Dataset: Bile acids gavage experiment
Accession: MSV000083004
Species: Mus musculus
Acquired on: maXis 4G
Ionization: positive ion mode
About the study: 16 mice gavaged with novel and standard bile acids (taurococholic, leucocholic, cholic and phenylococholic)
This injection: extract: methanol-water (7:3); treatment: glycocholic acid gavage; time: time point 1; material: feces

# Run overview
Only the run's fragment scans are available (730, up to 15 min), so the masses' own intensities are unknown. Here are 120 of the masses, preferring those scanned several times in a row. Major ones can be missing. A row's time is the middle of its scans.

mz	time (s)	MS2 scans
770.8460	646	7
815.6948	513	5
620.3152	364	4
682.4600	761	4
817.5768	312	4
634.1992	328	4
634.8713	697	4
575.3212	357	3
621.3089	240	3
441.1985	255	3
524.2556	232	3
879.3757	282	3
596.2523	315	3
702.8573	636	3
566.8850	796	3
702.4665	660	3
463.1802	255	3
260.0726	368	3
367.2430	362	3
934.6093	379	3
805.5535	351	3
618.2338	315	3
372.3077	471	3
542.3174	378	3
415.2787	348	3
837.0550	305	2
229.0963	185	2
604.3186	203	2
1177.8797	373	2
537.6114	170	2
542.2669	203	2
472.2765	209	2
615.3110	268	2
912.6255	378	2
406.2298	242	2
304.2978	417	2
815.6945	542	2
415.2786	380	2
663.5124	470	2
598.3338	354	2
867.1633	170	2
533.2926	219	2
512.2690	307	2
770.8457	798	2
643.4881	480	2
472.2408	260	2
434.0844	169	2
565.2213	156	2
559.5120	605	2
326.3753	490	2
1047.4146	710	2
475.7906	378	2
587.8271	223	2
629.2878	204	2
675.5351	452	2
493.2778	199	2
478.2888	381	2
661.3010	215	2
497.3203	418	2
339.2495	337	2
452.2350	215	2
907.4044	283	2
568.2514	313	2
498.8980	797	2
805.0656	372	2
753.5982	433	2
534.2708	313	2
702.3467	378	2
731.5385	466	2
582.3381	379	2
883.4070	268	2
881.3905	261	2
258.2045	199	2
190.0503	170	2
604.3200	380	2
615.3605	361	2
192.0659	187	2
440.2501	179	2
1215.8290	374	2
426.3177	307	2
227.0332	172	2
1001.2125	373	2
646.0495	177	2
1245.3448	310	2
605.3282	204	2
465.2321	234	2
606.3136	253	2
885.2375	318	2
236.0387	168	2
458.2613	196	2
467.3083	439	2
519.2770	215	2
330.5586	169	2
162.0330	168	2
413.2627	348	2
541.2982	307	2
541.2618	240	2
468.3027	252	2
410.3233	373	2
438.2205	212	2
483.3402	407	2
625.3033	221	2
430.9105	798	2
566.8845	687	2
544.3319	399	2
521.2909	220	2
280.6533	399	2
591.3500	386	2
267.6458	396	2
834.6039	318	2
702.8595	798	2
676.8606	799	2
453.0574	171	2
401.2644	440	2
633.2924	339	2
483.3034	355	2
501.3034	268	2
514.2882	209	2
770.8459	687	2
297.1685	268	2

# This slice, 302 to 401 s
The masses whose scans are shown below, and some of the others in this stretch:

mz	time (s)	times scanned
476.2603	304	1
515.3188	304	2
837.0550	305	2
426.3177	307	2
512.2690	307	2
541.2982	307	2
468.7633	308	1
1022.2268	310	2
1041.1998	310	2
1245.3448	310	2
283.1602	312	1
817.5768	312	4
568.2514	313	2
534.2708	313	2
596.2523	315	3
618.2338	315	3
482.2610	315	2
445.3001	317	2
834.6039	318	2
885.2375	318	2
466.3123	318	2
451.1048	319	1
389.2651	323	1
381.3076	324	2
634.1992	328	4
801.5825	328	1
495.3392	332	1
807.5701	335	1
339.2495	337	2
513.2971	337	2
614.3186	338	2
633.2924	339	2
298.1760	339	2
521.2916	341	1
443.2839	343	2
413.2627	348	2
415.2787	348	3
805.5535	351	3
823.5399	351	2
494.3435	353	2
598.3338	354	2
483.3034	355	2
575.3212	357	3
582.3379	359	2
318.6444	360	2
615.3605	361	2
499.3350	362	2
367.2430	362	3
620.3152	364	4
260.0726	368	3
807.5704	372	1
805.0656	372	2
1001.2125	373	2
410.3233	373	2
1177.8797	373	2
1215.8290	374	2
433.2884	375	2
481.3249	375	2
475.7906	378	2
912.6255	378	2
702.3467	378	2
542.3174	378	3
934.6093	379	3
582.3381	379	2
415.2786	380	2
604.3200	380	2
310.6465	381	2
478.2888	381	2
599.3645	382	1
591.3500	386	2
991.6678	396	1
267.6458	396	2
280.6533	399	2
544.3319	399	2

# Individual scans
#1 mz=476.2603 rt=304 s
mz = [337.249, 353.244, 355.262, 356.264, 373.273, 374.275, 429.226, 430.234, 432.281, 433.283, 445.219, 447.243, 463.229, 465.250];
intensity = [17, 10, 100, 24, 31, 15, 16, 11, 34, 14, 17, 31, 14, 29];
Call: No annotation.

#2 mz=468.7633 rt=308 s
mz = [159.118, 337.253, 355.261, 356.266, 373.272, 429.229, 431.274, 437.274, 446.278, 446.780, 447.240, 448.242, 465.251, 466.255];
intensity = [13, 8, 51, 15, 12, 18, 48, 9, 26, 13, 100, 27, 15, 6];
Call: By mass alone: 159.118 C12H15+.

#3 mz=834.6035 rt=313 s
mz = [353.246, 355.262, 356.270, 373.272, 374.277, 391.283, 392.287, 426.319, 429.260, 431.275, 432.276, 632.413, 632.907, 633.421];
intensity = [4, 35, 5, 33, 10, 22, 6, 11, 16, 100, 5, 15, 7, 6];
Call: Tentative composition C48H84NO10+. Likely class: Steroids and steroid derivatives.
Assigned peaks: 355.262 C24H35O2+; 373.272 C24H37O3+; 391.283 C24H39O4+; 429.260 C33H33+; 431.275 C33H35+; 632.413 C36H58NO8+

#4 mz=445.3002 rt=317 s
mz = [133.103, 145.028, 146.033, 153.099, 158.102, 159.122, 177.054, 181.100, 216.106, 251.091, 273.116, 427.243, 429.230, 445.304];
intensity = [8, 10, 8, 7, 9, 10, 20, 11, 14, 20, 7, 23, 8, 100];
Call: Unassigned.

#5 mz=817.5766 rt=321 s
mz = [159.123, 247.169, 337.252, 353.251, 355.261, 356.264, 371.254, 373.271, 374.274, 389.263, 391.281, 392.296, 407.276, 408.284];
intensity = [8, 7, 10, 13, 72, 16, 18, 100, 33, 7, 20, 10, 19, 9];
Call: Composition C48H81O10+; not identified further. This scan alone may not settle the call.

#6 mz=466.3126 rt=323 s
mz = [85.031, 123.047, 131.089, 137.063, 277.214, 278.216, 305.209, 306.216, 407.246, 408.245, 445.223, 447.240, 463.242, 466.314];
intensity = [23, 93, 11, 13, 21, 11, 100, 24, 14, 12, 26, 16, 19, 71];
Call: Tentative composition C26H44NO6+. This scan alone may not settle the call.

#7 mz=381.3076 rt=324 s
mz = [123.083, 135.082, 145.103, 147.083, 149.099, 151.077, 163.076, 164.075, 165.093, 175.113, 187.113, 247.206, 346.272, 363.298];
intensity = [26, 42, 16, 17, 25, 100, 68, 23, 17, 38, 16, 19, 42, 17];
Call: Tentative composition C22H41N2O3+. This spectrum alone may not be enough to confirm it. Some main peaks are unassigned, so the spectrum may be mixed.

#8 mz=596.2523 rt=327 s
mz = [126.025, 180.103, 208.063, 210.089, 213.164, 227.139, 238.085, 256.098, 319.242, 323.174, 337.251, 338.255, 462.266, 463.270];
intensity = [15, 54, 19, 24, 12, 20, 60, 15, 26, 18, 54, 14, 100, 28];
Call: [M+H]+ of C26H45NO10S2; a weak lead is 3-Sulfocholyltaurine, CC(CCC(=O)NCCS(=O)(=O)O)C1CCC2C3C(O)CC4CC(OS(=O)(=O)O)CCC4(C)C3CC(O)C12C or something close to it. Likely class: Steroids and steroid derivatives.
Structure candidates for C26H45NO10S2 [M+H]+, most likely first: 3-Sulfocholyltaurine, CC(CCC(=O)NCCS(=O)(=O)O)C1CCC2C3C(O)CC4CC(OS(=O)(=O)O)CCC4(C)C3CC(O)C12C, p=35%; CC(CCC(=O)NCCS(=O)(=O)O)C1CCC2C3C(OS(=O)(=O)O)CC4CC(O)CCC4(C)C3CC(O)C12C, p=5%; CC(CCC(=O)NCCS(=O)(=O)O)C1CCC2C3C(O)CC4CC(O)CCC4(C)C3CC(OS(=O)(=O)O)C12C (in silico), p=3%; something else, p=57%
Assigned peaks: 180.103 C10H14NO2+; 208.063 C7H14NO4S+; 210.089 C11H14O4+•; 213.164 C16H21+; 238.085 C15H12NO2+; 256.098 C15H14NO3+; 319.242 C24H31+; 337.251 C24H33O+

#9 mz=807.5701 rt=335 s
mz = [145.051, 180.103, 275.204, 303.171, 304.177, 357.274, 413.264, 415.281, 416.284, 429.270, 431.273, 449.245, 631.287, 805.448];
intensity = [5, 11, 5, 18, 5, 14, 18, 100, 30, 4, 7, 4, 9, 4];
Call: Composition C48H80NaO8+; not identified further.
Assigned peaks: 303.171 C20H24NaO+; 413.264 C24H38NaO4+; 415.281 C24H40NaO4+

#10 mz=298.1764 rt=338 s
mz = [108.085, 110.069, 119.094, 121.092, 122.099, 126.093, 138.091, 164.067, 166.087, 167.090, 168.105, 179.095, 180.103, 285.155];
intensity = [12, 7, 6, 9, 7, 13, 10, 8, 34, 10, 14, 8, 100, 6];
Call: By mass alone: 126.093 C7H12NO+. Tentative formulas, best first: C19H24NO2+, score 0.33.

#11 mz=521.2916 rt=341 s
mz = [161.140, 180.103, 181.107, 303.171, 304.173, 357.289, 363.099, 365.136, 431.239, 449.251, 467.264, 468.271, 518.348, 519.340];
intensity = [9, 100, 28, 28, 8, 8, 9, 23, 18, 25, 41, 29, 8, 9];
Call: Mass differences fit 3 H2O to 467.264. By mass alone: 161.140 C6H17N4O+.

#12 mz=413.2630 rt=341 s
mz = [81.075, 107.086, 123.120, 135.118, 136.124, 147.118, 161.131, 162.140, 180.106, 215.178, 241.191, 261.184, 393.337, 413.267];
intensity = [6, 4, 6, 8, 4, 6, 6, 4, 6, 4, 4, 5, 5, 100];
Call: Tentative composition C24H38NaO4+.

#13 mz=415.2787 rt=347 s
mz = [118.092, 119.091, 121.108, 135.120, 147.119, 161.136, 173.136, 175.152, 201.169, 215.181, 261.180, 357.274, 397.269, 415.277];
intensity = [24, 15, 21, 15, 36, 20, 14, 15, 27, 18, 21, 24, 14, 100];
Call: Mass differences fit H2O to 397.269.

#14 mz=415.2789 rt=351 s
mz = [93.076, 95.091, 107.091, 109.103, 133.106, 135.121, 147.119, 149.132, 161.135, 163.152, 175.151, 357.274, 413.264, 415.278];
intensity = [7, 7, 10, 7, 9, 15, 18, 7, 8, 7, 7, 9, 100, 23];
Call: Composition C24H40NaO4+; not identified further. This scan alone may not settle the call.

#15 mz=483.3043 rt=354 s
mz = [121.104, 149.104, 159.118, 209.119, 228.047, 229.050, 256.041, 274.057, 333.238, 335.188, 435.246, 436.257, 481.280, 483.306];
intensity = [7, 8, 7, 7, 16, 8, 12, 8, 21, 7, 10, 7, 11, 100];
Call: By mass alone: 159.118 C12H15+.

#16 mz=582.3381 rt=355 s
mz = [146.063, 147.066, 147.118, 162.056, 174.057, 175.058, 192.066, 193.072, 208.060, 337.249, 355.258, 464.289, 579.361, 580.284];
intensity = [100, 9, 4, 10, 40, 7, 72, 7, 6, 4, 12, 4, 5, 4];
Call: Composition C34H48NO7+; not identified further. This scan alone may not settle the call. Some main peaks are unassigned, so the spectrum may be mixed.

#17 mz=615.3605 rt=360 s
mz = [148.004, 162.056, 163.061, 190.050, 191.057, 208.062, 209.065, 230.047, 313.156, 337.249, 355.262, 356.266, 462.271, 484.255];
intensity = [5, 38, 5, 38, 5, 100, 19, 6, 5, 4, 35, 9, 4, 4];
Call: Tentative composition C34H51N2O8+. Likely class: Steroids and steroid derivatives.
Assigned peaks: 162.056 C9H8NO2+; 190.050 C10H8NO3+; 208.062 C10H10NO4+; 313.156 C18H21N2O3+; 337.249 C19H33N2O3+

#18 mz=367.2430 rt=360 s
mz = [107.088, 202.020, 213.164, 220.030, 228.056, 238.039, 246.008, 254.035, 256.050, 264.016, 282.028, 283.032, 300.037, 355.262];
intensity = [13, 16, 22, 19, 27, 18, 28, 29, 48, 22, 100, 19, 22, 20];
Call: No annotation.

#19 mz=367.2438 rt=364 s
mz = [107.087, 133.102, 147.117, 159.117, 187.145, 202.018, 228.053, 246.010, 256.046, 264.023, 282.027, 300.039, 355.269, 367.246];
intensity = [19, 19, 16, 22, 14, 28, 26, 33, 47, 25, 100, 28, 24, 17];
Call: By mass alone: 159.117 C12H15+, 147.117 C11H15+, 133.102 C10H13+.

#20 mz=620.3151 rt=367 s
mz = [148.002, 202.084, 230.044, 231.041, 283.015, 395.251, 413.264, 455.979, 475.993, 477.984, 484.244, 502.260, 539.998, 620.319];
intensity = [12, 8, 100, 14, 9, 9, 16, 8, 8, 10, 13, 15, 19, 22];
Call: Tentative formulas, best first: C29H51NO11P+, score 0.15.

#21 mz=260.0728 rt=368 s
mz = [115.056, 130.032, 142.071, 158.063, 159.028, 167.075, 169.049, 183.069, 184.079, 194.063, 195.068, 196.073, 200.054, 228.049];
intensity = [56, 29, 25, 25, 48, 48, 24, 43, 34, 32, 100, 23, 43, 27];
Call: Tentative composition C14H14NO2S+. This scan alone may not settle the call.

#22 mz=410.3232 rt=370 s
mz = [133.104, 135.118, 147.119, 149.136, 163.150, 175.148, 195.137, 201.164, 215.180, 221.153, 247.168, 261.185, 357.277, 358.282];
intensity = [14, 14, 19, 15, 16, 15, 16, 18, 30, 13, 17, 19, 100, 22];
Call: Composition C24H44NO4+; not identified further.
Structure candidates for C24H40O4 [M+NH4]+, most likely first: Deoxycholic acid, CC(CCC(=O)O)C1CCC2C3CCC4CC(O)CCC4(C)C3CC(O)C12C, p=7%; Hyodeoxycholic acid, CC(CCC(=O)O)C1CCC2C3CC(O)C4CC(O)CCC4(C)C3CCC12C, p=4%; something else, p=89%
Assigned peaks: 175.148 C13H19+; 195.137 C12H19O2+; 201.164 C15H21+; 215.180 C16H23+; 221.153 C14H21O2+; 357.277 C24H37O2+ (2 H2O + NH3 lost)

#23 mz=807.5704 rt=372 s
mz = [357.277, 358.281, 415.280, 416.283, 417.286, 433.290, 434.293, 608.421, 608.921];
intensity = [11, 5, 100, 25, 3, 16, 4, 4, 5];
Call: Composition C48H80NaO8+; not identified further. Likely class: Steroids and steroid derivatives.
Assigned peaks: 415.280 C24H40NaO4+

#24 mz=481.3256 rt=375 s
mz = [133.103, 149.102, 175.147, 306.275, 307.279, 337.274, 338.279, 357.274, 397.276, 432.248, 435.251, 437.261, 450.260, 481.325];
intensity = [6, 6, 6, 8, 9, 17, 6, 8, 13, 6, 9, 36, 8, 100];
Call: By mass alone: 133.103 C10H13+.

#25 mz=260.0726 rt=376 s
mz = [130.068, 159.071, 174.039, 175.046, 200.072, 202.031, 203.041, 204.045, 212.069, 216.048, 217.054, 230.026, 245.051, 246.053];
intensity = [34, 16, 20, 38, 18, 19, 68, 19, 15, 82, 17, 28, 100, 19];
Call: C14H14NO2S+; most likely C14H13NO2S as [M+H]+. No structure assigned.
Assigned peaks: 175.046 C10H9NS+•; 200.072 C12H10NO2+ (C2H4S lost); 203.041 C11H9NOS+•; 216.048 C12H10NOS+ (C2H4O lost); 230.026 C12H8NO2S+ (C2H6 lost); 245.051 C13H11NO2S+•

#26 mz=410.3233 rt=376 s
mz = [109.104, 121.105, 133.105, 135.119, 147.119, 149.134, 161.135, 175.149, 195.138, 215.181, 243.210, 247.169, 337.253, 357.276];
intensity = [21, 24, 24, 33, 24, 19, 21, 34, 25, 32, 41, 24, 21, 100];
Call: Composition C24H44NO4+; not identified further. This scan alone may not settle the call. Some main peaks are unassigned, so the spectrum may be mixed.

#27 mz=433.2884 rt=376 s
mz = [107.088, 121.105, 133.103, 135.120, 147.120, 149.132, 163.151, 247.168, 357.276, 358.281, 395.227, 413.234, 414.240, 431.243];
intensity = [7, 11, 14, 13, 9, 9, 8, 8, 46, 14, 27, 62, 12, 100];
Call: Tentative composition C24H42NaO5+. This ion alone may not settle the call. Some main peaks are unassigned, so the spectrum may be mixed.

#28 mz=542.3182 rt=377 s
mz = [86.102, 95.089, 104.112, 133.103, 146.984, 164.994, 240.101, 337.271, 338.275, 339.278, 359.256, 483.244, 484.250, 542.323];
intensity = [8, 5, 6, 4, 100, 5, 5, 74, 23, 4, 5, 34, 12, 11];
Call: C26H50NNaO7P+; most likely C26H50NO7P as [M+Na]+. No structure assigned. Likely class: Glycerophospholipids.
Assigned peaks: 146.984 C4H4O4P+; 164.994 C2H7NaO5P+; 337.271 C19H38NaO3+; 542.323 C26H50NNaO7P+ (precursor)

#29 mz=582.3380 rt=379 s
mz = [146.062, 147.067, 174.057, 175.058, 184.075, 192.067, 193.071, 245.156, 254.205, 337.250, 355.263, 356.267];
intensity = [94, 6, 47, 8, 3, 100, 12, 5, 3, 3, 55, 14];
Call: Tentative composition C34H48NO7+. This scan alone may not settle the call.

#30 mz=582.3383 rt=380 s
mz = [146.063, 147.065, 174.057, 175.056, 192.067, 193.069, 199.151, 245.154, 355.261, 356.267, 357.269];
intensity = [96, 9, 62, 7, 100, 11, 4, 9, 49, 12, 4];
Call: Tentative composition C34H48NO7+. This scan alone may not settle the call.

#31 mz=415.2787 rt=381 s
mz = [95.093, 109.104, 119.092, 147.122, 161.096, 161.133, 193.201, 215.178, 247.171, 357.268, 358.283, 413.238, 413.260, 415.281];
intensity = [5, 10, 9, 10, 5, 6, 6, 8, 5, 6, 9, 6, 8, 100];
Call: Tentative composition C24H40NaO4+.

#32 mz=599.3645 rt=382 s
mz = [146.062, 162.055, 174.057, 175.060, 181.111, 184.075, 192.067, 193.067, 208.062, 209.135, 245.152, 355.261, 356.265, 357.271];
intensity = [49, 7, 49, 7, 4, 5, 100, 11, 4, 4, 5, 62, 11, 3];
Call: C34H51N2O7+; most likely C34H47NO7 as [M+NH4]+. No structure assigned. Likely class: Steroids and steroid derivatives.
Structure candidates for C34H47NO7 [M+NH4]+, most likely first: CC(CCC(=O)O)C1CCC2C3C(O)CC4CC(OC(=O)CC5C(=O)Nc6ccccc65)CCC4(C)C3CC(O)C12C (in silico), p=15%; something else, p=85%
Assigned peaks: 162.055 C9H8NO2+; 192.067 C10H10NO3+; 245.152 C11H21N2O4+; 355.261 C19H35N2O4+

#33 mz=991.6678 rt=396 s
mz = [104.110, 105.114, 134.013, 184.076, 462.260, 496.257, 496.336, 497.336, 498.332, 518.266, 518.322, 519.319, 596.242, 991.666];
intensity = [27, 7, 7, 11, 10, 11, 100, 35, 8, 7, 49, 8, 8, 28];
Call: Composition C48H101N2O14P2+; not identified further. Likely class: Glycerophospholipids.
Assigned peaks: 184.076 C12H10NO+; 462.260 C22H41NO7P+; 991.666 C48H101N2O14P2+ (precursor)

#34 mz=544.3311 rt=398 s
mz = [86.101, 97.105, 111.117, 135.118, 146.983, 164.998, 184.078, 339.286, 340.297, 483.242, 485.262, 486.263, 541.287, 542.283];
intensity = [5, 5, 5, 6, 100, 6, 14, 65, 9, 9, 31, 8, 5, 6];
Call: C26H52NNaO7P+; most likely C26H52NO7P as [M+Na]+. No structure assigned. Likely class: Glycerophospholipids.
Assigned peaks: 111.117 C8H15+; 135.118 C10H15+; 146.983 C2H5NaO4P+; 339.286 C19H40NaO3+; 485.262 C23H43NaO7P+ (C3H9N lost); 486.263 C22H42NNaO7P+ (C4H10 lost)

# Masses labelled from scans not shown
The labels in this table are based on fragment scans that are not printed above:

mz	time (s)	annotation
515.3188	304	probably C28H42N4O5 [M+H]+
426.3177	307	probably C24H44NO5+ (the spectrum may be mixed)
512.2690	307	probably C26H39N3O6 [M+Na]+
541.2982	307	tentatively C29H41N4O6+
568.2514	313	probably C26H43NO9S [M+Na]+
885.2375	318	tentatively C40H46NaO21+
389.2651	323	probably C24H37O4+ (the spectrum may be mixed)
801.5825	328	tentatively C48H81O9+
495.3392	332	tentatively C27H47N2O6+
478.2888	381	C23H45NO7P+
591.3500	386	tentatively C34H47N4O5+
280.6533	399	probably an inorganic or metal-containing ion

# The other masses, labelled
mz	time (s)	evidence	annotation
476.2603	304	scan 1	unknown
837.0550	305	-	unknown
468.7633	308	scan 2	unknown
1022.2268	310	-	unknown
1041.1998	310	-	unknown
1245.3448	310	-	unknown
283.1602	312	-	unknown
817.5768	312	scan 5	probably C48H81O10+
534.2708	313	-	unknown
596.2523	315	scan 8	tentatively 3-Sulfocholyltaurine or an isomer, C26H45NO10S2 [M+H]+
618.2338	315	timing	probably [M+Na]+ of the molecule that gives 596.2523 (tentatively 3-Sulfocholyltaurine or an isomer)
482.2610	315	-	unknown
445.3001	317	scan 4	unknown
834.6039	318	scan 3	tentatively C48H84NO10+
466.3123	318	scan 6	tentatively C26H44NO6+
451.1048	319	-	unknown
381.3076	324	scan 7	tentatively C22H41N2O3+ (the spectrum may be mixed)
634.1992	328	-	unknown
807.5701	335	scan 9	C48H80NaO8+
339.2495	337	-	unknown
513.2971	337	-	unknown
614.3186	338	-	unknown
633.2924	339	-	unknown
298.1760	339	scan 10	unknown
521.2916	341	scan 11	unknown
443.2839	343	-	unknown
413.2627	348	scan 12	tentatively C24H38NaO4+
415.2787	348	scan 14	probably C24H40NaO4+
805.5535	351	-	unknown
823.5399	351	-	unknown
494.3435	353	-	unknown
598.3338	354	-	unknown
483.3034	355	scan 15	unknown
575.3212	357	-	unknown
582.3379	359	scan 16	probably C34H48NO7+ (the spectrum may be mixed)
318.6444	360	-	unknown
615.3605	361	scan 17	tentatively C34H51N2O8+
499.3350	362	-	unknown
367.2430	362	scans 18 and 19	unknown
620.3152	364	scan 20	unknown
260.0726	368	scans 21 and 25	probably C14H13NO2S [M+H]+
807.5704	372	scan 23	C48H80NaO8+
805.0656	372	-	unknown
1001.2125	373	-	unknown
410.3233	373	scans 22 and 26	C24H44NO4+
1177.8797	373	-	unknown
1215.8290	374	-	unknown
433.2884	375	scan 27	tentatively C24H42NaO5+ (the spectrum may be mixed)
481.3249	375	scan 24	unknown
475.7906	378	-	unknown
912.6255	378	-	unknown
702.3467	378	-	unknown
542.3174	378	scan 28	probably C26H50NO7P [M+Na]+
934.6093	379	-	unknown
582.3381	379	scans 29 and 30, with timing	probably [M+H]+ of the molecule that gives 599.3645 (C34H47NO7)
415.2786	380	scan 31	tentatively C24H40NaO4+
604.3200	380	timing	probably [M+Na]+ of the molecule that gives 599.3645 (C34H47NO7)
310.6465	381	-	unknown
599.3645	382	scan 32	probably C34H47NO7 [M+NH4]+
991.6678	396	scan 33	C48H101N2O14P2+
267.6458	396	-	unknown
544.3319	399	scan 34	probably C26H52NO7P [M+Na]+

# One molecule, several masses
- At 315 s, 2 masses probably come from one molecule, tentatively 3-Sulfocholyltaurine or an isomer (C26H45NO10S2): 596.2523 [M+H]+ and 618.2338 [M+Na]+.
- At 382 s, 3 masses probably come from one molecule, C34H47NO7: 599.3645 [M+NH4]+, 582.3381 [M+H]+ and 604.3200 [M+Na]+.